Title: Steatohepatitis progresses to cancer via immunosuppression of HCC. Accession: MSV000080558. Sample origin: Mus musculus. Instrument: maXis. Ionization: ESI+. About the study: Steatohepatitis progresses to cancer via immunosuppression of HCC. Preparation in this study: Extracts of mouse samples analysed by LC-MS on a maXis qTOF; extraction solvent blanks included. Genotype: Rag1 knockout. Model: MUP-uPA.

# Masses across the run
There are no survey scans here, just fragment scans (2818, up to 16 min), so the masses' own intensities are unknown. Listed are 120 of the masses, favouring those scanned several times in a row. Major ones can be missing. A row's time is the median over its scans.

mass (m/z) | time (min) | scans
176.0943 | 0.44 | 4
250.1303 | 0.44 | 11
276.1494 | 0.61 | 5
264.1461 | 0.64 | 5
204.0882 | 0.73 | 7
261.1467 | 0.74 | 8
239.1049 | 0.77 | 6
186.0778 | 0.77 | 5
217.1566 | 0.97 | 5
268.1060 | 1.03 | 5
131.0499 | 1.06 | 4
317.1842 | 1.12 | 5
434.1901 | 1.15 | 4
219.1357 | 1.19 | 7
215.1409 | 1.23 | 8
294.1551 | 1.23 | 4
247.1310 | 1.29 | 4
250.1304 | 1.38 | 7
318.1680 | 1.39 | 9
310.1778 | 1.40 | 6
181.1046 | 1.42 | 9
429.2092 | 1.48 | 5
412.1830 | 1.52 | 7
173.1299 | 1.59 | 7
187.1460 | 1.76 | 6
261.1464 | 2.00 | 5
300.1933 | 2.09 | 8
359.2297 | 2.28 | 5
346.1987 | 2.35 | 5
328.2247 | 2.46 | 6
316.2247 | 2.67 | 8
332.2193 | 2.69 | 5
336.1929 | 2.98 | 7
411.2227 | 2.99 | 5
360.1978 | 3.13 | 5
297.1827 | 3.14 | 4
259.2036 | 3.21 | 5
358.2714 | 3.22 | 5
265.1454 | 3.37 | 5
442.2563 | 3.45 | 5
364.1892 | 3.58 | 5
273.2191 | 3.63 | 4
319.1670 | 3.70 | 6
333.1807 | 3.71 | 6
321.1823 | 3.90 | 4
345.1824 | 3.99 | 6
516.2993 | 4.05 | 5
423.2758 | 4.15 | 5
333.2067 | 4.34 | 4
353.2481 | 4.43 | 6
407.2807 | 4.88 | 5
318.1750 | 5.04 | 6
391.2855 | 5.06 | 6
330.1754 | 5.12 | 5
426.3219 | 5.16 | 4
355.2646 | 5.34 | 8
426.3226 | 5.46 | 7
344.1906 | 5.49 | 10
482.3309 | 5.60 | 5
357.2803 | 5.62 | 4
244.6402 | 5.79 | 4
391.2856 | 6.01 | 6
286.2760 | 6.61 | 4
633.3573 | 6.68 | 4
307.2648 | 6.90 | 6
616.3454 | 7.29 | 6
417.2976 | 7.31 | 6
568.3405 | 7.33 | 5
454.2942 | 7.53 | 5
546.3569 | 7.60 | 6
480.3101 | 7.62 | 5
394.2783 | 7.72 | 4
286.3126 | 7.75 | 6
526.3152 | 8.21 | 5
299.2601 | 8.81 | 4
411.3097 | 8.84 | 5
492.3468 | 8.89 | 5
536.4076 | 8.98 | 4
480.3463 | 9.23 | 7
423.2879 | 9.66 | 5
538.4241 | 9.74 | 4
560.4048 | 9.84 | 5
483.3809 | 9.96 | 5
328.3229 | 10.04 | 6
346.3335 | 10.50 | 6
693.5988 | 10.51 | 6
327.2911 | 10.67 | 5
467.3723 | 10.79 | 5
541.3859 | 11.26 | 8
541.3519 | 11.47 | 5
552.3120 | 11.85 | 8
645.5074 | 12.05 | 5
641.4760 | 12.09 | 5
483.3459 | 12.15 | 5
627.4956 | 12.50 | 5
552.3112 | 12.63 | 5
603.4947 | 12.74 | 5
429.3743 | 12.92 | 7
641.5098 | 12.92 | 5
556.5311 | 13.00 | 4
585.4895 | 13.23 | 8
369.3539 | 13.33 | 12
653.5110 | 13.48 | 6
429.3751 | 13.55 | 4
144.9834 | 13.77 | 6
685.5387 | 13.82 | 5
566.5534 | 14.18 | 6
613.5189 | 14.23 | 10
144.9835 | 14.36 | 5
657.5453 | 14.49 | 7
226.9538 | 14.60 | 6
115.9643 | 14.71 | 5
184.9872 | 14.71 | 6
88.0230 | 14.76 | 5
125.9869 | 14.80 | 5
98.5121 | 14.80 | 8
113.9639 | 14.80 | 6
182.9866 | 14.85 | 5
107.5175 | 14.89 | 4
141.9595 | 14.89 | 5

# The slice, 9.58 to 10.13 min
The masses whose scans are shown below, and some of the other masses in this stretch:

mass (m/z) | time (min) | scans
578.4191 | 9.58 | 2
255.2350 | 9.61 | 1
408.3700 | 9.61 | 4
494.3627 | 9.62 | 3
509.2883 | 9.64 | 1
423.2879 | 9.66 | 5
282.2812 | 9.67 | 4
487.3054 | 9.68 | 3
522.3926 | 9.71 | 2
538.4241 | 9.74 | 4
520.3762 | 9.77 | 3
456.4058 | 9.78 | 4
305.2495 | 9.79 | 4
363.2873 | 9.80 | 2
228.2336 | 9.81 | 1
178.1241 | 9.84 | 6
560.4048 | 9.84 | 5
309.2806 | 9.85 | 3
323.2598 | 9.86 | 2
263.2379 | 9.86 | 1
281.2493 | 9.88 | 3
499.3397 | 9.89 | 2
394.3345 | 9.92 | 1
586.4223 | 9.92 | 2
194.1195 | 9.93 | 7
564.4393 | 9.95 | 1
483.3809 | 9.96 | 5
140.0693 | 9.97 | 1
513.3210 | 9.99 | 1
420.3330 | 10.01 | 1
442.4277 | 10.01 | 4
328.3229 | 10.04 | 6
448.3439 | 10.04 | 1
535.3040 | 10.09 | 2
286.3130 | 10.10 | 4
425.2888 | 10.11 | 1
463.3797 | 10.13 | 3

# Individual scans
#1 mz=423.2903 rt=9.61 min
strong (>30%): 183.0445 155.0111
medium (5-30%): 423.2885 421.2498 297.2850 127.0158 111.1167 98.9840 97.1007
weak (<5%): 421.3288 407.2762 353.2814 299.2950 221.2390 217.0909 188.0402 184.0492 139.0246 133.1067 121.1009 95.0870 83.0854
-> Ion formula probably C21H44O6P+. A better scan would help confirm this.

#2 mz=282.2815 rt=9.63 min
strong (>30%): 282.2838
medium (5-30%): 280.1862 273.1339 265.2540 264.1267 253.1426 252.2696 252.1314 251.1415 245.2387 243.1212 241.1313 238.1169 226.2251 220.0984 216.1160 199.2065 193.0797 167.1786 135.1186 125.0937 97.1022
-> Composition C18H36NO+; not identified further. A better scan would help confirm this.

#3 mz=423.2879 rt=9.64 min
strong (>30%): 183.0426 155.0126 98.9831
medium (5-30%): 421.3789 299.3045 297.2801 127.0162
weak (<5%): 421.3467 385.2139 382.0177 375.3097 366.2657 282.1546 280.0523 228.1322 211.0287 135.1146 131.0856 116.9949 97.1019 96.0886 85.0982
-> Ion formula probably C21H44O6P+. A better scan would help confirm this. (p = 0.76).
Annotated peaks: 98.9831 = H4O4P+; 127.0162 = C2H8O4P+; 183.0426 = C5H12O5P+; 297.2801 = C19H37O2+ loss of C2H7O4P

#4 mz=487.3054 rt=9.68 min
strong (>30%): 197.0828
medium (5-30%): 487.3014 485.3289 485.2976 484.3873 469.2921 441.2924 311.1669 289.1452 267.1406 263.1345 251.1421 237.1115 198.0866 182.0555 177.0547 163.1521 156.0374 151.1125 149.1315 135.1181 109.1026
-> Ion formula probably C29H43O6+. (p = 0.55).
Annotated peaks: 109.1026 = C8H13+; 135.1181 = C10H15+; 149.1315 = C11H17+; 151.1125 = C10H15O+; 177.0547 = C10H9O3+; 197.0828 = C10H13O4+; 237.1115 = C13H17O4+; 251.1421 = C18H19O+; 267.1406 = C18H19O2+; 289.1452 = C17H21O4+ loss of C12H22O2; 311.1669 = C20H23O3+ loss of C9H20O3; 469.2921 = C29H41O5+ loss of H2O

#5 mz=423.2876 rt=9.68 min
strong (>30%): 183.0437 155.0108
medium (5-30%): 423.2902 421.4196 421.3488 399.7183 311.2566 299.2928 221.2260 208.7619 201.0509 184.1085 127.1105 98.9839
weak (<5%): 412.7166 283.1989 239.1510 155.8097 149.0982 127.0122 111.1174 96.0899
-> Ion formula probably C21H44O6P+. A better scan would help confirm this. (p = 0.71).
Ranked candidates for C21H43O6P [M+H]+: CCCCCCCCCCCCCCCC1OCC(COP(=O)(OC)OC)O1, p=13%; 2,3-dihydroxypropyl [(Z)-octadec-9-enyl] hydrogen phosphate, CCCCCCCCC=CCCCCCCCCOP(=O)(O)OCC(O)CO, p=3%; none of these, p=84%
Annotated peaks: 98.9839 = H4O4P+; 111.1174 = C8H15+; 149.0982 = C10H13O+; 155.0108 = C3H8O5P+; 221.2260 = C16H29+; 299.2928 = C19H39O2+ loss of C2H5O4P; 311.2566 = C19H35O3+; 423.2902 = C21H44O6P+ precursor

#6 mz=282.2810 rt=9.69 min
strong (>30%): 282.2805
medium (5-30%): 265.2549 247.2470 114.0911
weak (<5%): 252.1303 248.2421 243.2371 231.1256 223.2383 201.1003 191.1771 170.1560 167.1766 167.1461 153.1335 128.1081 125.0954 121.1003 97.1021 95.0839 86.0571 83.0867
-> Likely the lipid FA 18:1 amide (C18H35NO, [M+H]+).

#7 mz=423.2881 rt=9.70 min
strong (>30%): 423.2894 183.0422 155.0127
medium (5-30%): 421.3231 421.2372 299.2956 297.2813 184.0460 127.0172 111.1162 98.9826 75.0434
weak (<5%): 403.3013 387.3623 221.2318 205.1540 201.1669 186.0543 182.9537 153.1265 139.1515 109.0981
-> Ion formula probably C21H44O6P+. A better scan would help confirm this. (p = 0.71).
Ranked candidates for C21H43O6P [M+H]+: CCCCCCCCCCCCCCCC1OCC(COP(=O)(OC)OC)O1, p=13%; 2,3-dihydroxypropyl [(Z)-octadec-9-enyl] hydrogen phosphate, CCCCCCCCC=CCCCCCCCCOP(=O)(O)OCC(O)CO, p=3%; none of these, p=84%
Annotated peaks: 75.0434 = C3H7O2+; 111.1162 = C8H15+; 183.0422 = C5H12O5P+; 297.2813 = C19H37O2+ loss of C2H7O4P; 299.2956 = C19H39O2+ loss of C2H5O4P; 423.2894 = C21H44O6P+ precursor

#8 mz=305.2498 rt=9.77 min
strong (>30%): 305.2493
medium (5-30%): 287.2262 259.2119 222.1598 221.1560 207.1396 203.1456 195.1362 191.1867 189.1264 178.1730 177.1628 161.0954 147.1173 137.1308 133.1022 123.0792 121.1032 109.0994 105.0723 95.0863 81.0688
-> Composition C20H33O2+; not identified further. (p = 0.99).
Annotated peaks: 81.0688 = C6H9+; 95.0863 = C7H11+; 121.1032 = C9H13+ loss of C11H20O2; 133.1022 = C10H13+ loss of C10H20O2; 147.1173 = C11H15+ loss of C9H18O2; 161.0954 = C11H13O+ loss of C9H20O; 177.1628 = C13H21+ loss of C7H12O2; 189.1264 = C13H17O+ loss of C7H16O; 203.1456 = C14H19O+ loss of C6H14O; 207.1396 = C13H19O2+ loss of C7H14; 221.1560 = C14H21O2+ loss of C6H12; 305.2493 = C20H33O2+ precursor

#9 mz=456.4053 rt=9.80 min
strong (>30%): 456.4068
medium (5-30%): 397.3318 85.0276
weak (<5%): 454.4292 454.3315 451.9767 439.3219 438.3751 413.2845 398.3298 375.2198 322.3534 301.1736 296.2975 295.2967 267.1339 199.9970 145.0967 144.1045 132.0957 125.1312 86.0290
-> CAR 20:0, C27H53NO4, [M+H]+; acylcarnitine by its class-specific fragments.
Annotated peaks: 85.0276 = C4H5O2+; 296.2975 = C19H38NO+ loss of C8H16O3; 397.3318 = C24H45O4+ loss of C3H9N; 398.3298 = C23H44NO4+ loss of C4H10; 456.4068 = C27H54NO4+ precursor

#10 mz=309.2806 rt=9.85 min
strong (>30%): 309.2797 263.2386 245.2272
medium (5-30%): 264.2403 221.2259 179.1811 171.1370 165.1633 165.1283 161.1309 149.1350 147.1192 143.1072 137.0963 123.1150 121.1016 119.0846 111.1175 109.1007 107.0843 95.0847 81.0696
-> C20H37O2+; most likely C20H36O2 as [M+H]+. No structure assigned. (p = 0.96). Likely class: Fatty Acyls.
Annotated peaks: 81.0696 = C6H9+; 95.0847 = C7H11+; 109.1007 = C8H13+; 111.1175 = C8H15+ loss of C12H22O2; 119.0846 = C9H11+; 121.1016 = C9H13+ loss of C11H24O2; 137.0963 = C9H13O+ loss of C11H24O; 143.1072 = C8H15O2+ loss of C12H22; 147.1192 = C11H15+; 165.1283 = C11H17O+ loss of C9H20O; 165.1633 = C12H21+ loss of C8H16O2; 171.1370 = C10H19O2+ loss of C10H18; 179.1811 = C13H23+ loss of C7H14O2; 221.2259 = C16H29+ loss of C4H8O2; 245.2272 = C18H29+; 263.2386 = C18H31O+ loss of C2H6O; 309.2797 = C20H37O2+ precursor

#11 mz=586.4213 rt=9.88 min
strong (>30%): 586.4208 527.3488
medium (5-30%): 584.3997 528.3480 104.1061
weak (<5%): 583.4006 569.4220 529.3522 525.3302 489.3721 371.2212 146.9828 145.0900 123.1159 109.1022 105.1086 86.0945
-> Likely the lipid LPC O-22:1 (C30H62NO6P, [M+Na]+). (p = 0.75).
Annotated peaks: 104.1061 = C5H14NO+; 146.9828 = C2H5NaO4P+; 527.3488 = C27H53NaO6P+ loss of C3H9N; 528.3480 = C26H52NNaO6P+ loss of C4H10; 586.4208 = C30H62NNaO6P+ precursor

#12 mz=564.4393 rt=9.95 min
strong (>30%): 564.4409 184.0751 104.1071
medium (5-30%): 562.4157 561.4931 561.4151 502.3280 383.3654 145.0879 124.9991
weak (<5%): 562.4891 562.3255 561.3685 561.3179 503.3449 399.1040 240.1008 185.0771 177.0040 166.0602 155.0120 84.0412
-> Appears at about the same time as scan 11, and together they fit one molecule, C30H62NO6P, as [M+Na]+ there and [M+H]+ here. Likely the lipid LPC O-22:1 (C30H62NO6P, [M+H]+). (p = 0.74).
Annotated peaks: 104.1071 = C5H14NO+; 124.9991 = C2H6O4P+; 145.0879 = C7H13O3+; 383.3654 = C28H47+; 564.4409 = C30H63NO6P+ precursor

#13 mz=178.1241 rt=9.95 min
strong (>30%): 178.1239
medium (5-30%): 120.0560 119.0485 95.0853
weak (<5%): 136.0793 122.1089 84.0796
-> Ion formula probably C11H16NO+. (p = 0.65).
Ranked candidates for C11H15NO [M+H]+: 1-(3-propan-2-yloxyphenyl)ethanimine, CC(=N)c1cccc(OC(C)C)c1, p=11%; 4-methyl-N-propylbenzamide, CCCNC(=O)c1ccc(C)cc1, p=4%; none of these, p=85%
Annotated peaks: 84.0796 = C5H10N+ loss of C6H6O; 95.0853 = C7H11+ loss of C4H5NO; 119.0485 = C8H7O+ loss of C3H9N; 178.1239 = C11H16NO+ precursor

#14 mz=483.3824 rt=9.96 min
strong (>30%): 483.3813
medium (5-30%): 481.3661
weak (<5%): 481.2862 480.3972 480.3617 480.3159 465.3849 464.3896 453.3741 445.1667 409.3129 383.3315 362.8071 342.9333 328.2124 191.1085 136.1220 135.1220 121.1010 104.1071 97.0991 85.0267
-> Ion formula probably C30H52NaO3+. A better scan would help confirm this.

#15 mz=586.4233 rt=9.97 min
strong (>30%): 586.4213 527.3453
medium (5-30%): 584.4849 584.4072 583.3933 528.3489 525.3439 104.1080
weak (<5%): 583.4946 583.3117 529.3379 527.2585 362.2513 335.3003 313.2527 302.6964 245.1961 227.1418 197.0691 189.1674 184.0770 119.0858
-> Tentatively the lipid LPC O-22:1 (C30H62NO6P, [M+Na]+). (p = 0.56).
Annotated peaks: 104.1080 = C5H14NO+; 119.0858 = C9H11+; 527.3453 = C27H53NaO6P+ loss of C3H9N; 586.4213 = C30H62NNaO6P+ precursor

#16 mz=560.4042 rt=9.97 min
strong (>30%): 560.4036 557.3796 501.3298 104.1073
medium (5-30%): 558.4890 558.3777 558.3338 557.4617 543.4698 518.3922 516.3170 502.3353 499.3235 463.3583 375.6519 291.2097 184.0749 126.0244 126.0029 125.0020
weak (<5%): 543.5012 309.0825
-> Likely the lipid LPC O-20:0 (C28H60NO6P, [M+Na]+). A better scan would help confirm this. (p = 0.73).
Annotated peaks: 104.1073 = C5H14NO+; 463.3583 = C25H52O5P+ loss of C3H8NNaO; 501.3298 = C25H51NaO6P+ loss of C3H9N; 518.3922 = C26H58NNaO5P+ loss of C2H2O; 560.4036 = C28H60NNaO6P+ precursor

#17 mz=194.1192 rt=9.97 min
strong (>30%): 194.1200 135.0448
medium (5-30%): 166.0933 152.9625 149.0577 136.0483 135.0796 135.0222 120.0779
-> Ion formula probably C11H16NO2+. (p = 0.68).
Annotated peaks: 135.0448 = C8H7O2+ loss of C3H9N; 135.0796 = C9H11O+ loss of C2H5NO; 194.1200 = C11H16NO2+ precursor

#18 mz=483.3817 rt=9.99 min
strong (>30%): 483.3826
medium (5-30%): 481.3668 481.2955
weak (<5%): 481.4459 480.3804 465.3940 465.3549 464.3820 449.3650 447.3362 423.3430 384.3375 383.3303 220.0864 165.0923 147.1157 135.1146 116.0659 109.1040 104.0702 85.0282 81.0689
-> Ion formula probably C30H52NaO3+. A better scan would help confirm this.

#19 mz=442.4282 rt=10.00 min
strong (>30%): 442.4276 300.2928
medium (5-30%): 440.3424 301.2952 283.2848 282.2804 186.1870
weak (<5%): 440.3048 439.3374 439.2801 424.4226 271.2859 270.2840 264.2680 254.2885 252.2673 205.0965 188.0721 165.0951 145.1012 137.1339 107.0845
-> Ion formula probably C27H56NO3+. (p = 0.51).
Annotated peaks: 107.0845 = C8H11+; 137.1339 = C10H17+; 145.1012 = C11H13+; 186.1870 = C11H24NO+; 282.2804 = C18H36NO+ loss of C9H20O2; 300.2928 = C18H38NO2+ loss of C9H18O; 442.4276 = C27H56NO3+ precursor

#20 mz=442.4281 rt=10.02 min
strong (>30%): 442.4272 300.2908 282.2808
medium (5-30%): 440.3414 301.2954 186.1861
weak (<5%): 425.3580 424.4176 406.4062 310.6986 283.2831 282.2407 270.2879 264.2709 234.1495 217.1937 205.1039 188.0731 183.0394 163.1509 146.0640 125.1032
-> Ion formula probably C27H56NO3+. (p = 0.55).
Annotated peaks: 186.1861 = C11H24NO+; 282.2808 = C18H36NO+ loss of C9H20O2; 300.2908 = C18H38NO2+ loss of C9H18O; 406.4062 = C27H52NO+ loss of 2 H2O; 424.4176 = C27H54NO2+ loss of H2O; 442.4272 = C27H56NO3+ precursor

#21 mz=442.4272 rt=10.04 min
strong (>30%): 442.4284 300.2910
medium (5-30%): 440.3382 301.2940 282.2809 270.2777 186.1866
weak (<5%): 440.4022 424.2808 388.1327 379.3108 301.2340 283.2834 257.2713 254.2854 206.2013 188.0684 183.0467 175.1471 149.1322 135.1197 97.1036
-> Ion formula probably C27H56NO3+. (p = 0.55).
Annotated peaks: 149.1322 = C11H17+; 175.1471 = C13H19+; 186.1866 = C11H24NO+; 254.2854 = C17H36N+ loss of C10H20O3; 270.2777 = C17H36NO+ loss of C10H20O2; 282.2809 = C18H36NO+ loss of C9H20O2; 300.2910 = C18H38NO2+ loss of C9H18O; 442.4284 = C27H56NO3+ precursor

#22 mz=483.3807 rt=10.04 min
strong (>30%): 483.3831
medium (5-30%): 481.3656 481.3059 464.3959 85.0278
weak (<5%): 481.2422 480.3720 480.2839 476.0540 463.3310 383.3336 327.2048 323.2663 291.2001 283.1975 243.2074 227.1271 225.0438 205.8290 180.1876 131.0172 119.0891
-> Ion formula probably C30H52NaO3+. A better scan would help confirm this.

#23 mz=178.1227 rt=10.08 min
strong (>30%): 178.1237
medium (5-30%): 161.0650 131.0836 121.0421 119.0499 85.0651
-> Ion formula probably C11H16NO+.

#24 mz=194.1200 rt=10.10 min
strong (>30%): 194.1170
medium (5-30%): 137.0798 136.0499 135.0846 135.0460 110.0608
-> C11H16NO2+; most likely C11H15NO2 as [M+H]+. No structure assigned. A better scan would help confirm this. (p = 0.86).
Annotated peaks: 110.0608 = C6H8NO+ loss of C5H8O; 135.0460 = C8H7O2+ loss of C3H9N; 194.1170 = C11H16NO2+ precursor

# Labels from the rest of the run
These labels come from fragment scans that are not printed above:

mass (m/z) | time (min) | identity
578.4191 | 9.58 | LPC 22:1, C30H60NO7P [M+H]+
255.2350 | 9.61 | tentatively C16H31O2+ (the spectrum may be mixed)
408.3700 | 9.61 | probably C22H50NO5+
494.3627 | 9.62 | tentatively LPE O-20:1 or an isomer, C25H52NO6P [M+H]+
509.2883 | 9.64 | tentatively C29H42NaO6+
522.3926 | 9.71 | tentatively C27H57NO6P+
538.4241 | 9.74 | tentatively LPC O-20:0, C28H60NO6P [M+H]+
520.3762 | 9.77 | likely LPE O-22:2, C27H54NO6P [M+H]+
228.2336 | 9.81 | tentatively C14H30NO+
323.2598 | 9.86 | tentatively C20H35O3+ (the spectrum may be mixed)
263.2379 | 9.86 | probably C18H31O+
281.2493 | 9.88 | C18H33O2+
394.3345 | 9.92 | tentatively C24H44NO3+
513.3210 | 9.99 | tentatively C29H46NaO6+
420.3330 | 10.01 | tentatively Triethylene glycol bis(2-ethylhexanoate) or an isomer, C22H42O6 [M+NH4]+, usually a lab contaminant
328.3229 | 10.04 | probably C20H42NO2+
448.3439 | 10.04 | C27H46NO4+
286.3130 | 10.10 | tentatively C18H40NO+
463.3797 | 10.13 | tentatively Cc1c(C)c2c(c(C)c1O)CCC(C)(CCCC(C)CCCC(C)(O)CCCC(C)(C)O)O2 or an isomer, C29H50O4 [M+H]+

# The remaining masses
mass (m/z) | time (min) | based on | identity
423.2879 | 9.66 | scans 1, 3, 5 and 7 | tentatively C21H44O6P+
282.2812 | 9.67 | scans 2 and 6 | likely FA 18:1 amide, C18H35NO [M+H]+, usually a lab contaminant
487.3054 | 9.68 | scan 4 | tentatively C29H43O6+
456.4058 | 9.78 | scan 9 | CAR 20:0, C27H53NO4 [M+H]+
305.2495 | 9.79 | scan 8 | C20H33O2+
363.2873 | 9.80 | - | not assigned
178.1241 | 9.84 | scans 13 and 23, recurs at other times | tentatively C11H16NO+ (perhaps background, or a peak's tail)
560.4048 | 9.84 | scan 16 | likely LPC O-20:0, C28H60NO6P [M+Na]+
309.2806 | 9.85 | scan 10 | probably C20H36O2 [M+H]+
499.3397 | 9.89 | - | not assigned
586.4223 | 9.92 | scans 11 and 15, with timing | probably [M+Na]+ of the molecule that gives 564.4393 (likely LPC O-22:1)
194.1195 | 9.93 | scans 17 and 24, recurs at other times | probably C11H15NO2 [M+H]+ (perhaps background, or a peak's tail)
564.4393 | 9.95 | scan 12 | likely LPC O-22:1, C30H62NO6P [M+H]+
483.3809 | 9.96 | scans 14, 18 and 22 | tentatively C30H52NaO3+
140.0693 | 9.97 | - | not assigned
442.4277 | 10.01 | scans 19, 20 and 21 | tentatively C27H56NO3+
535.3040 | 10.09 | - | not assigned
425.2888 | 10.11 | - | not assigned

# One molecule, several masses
- At 9.95 min, 2 masses probably come from one molecule, likely LPC O-22:1 (C30H62NO6P): 564.4393 [M+H]+ and 586.4223 [M+Na]+.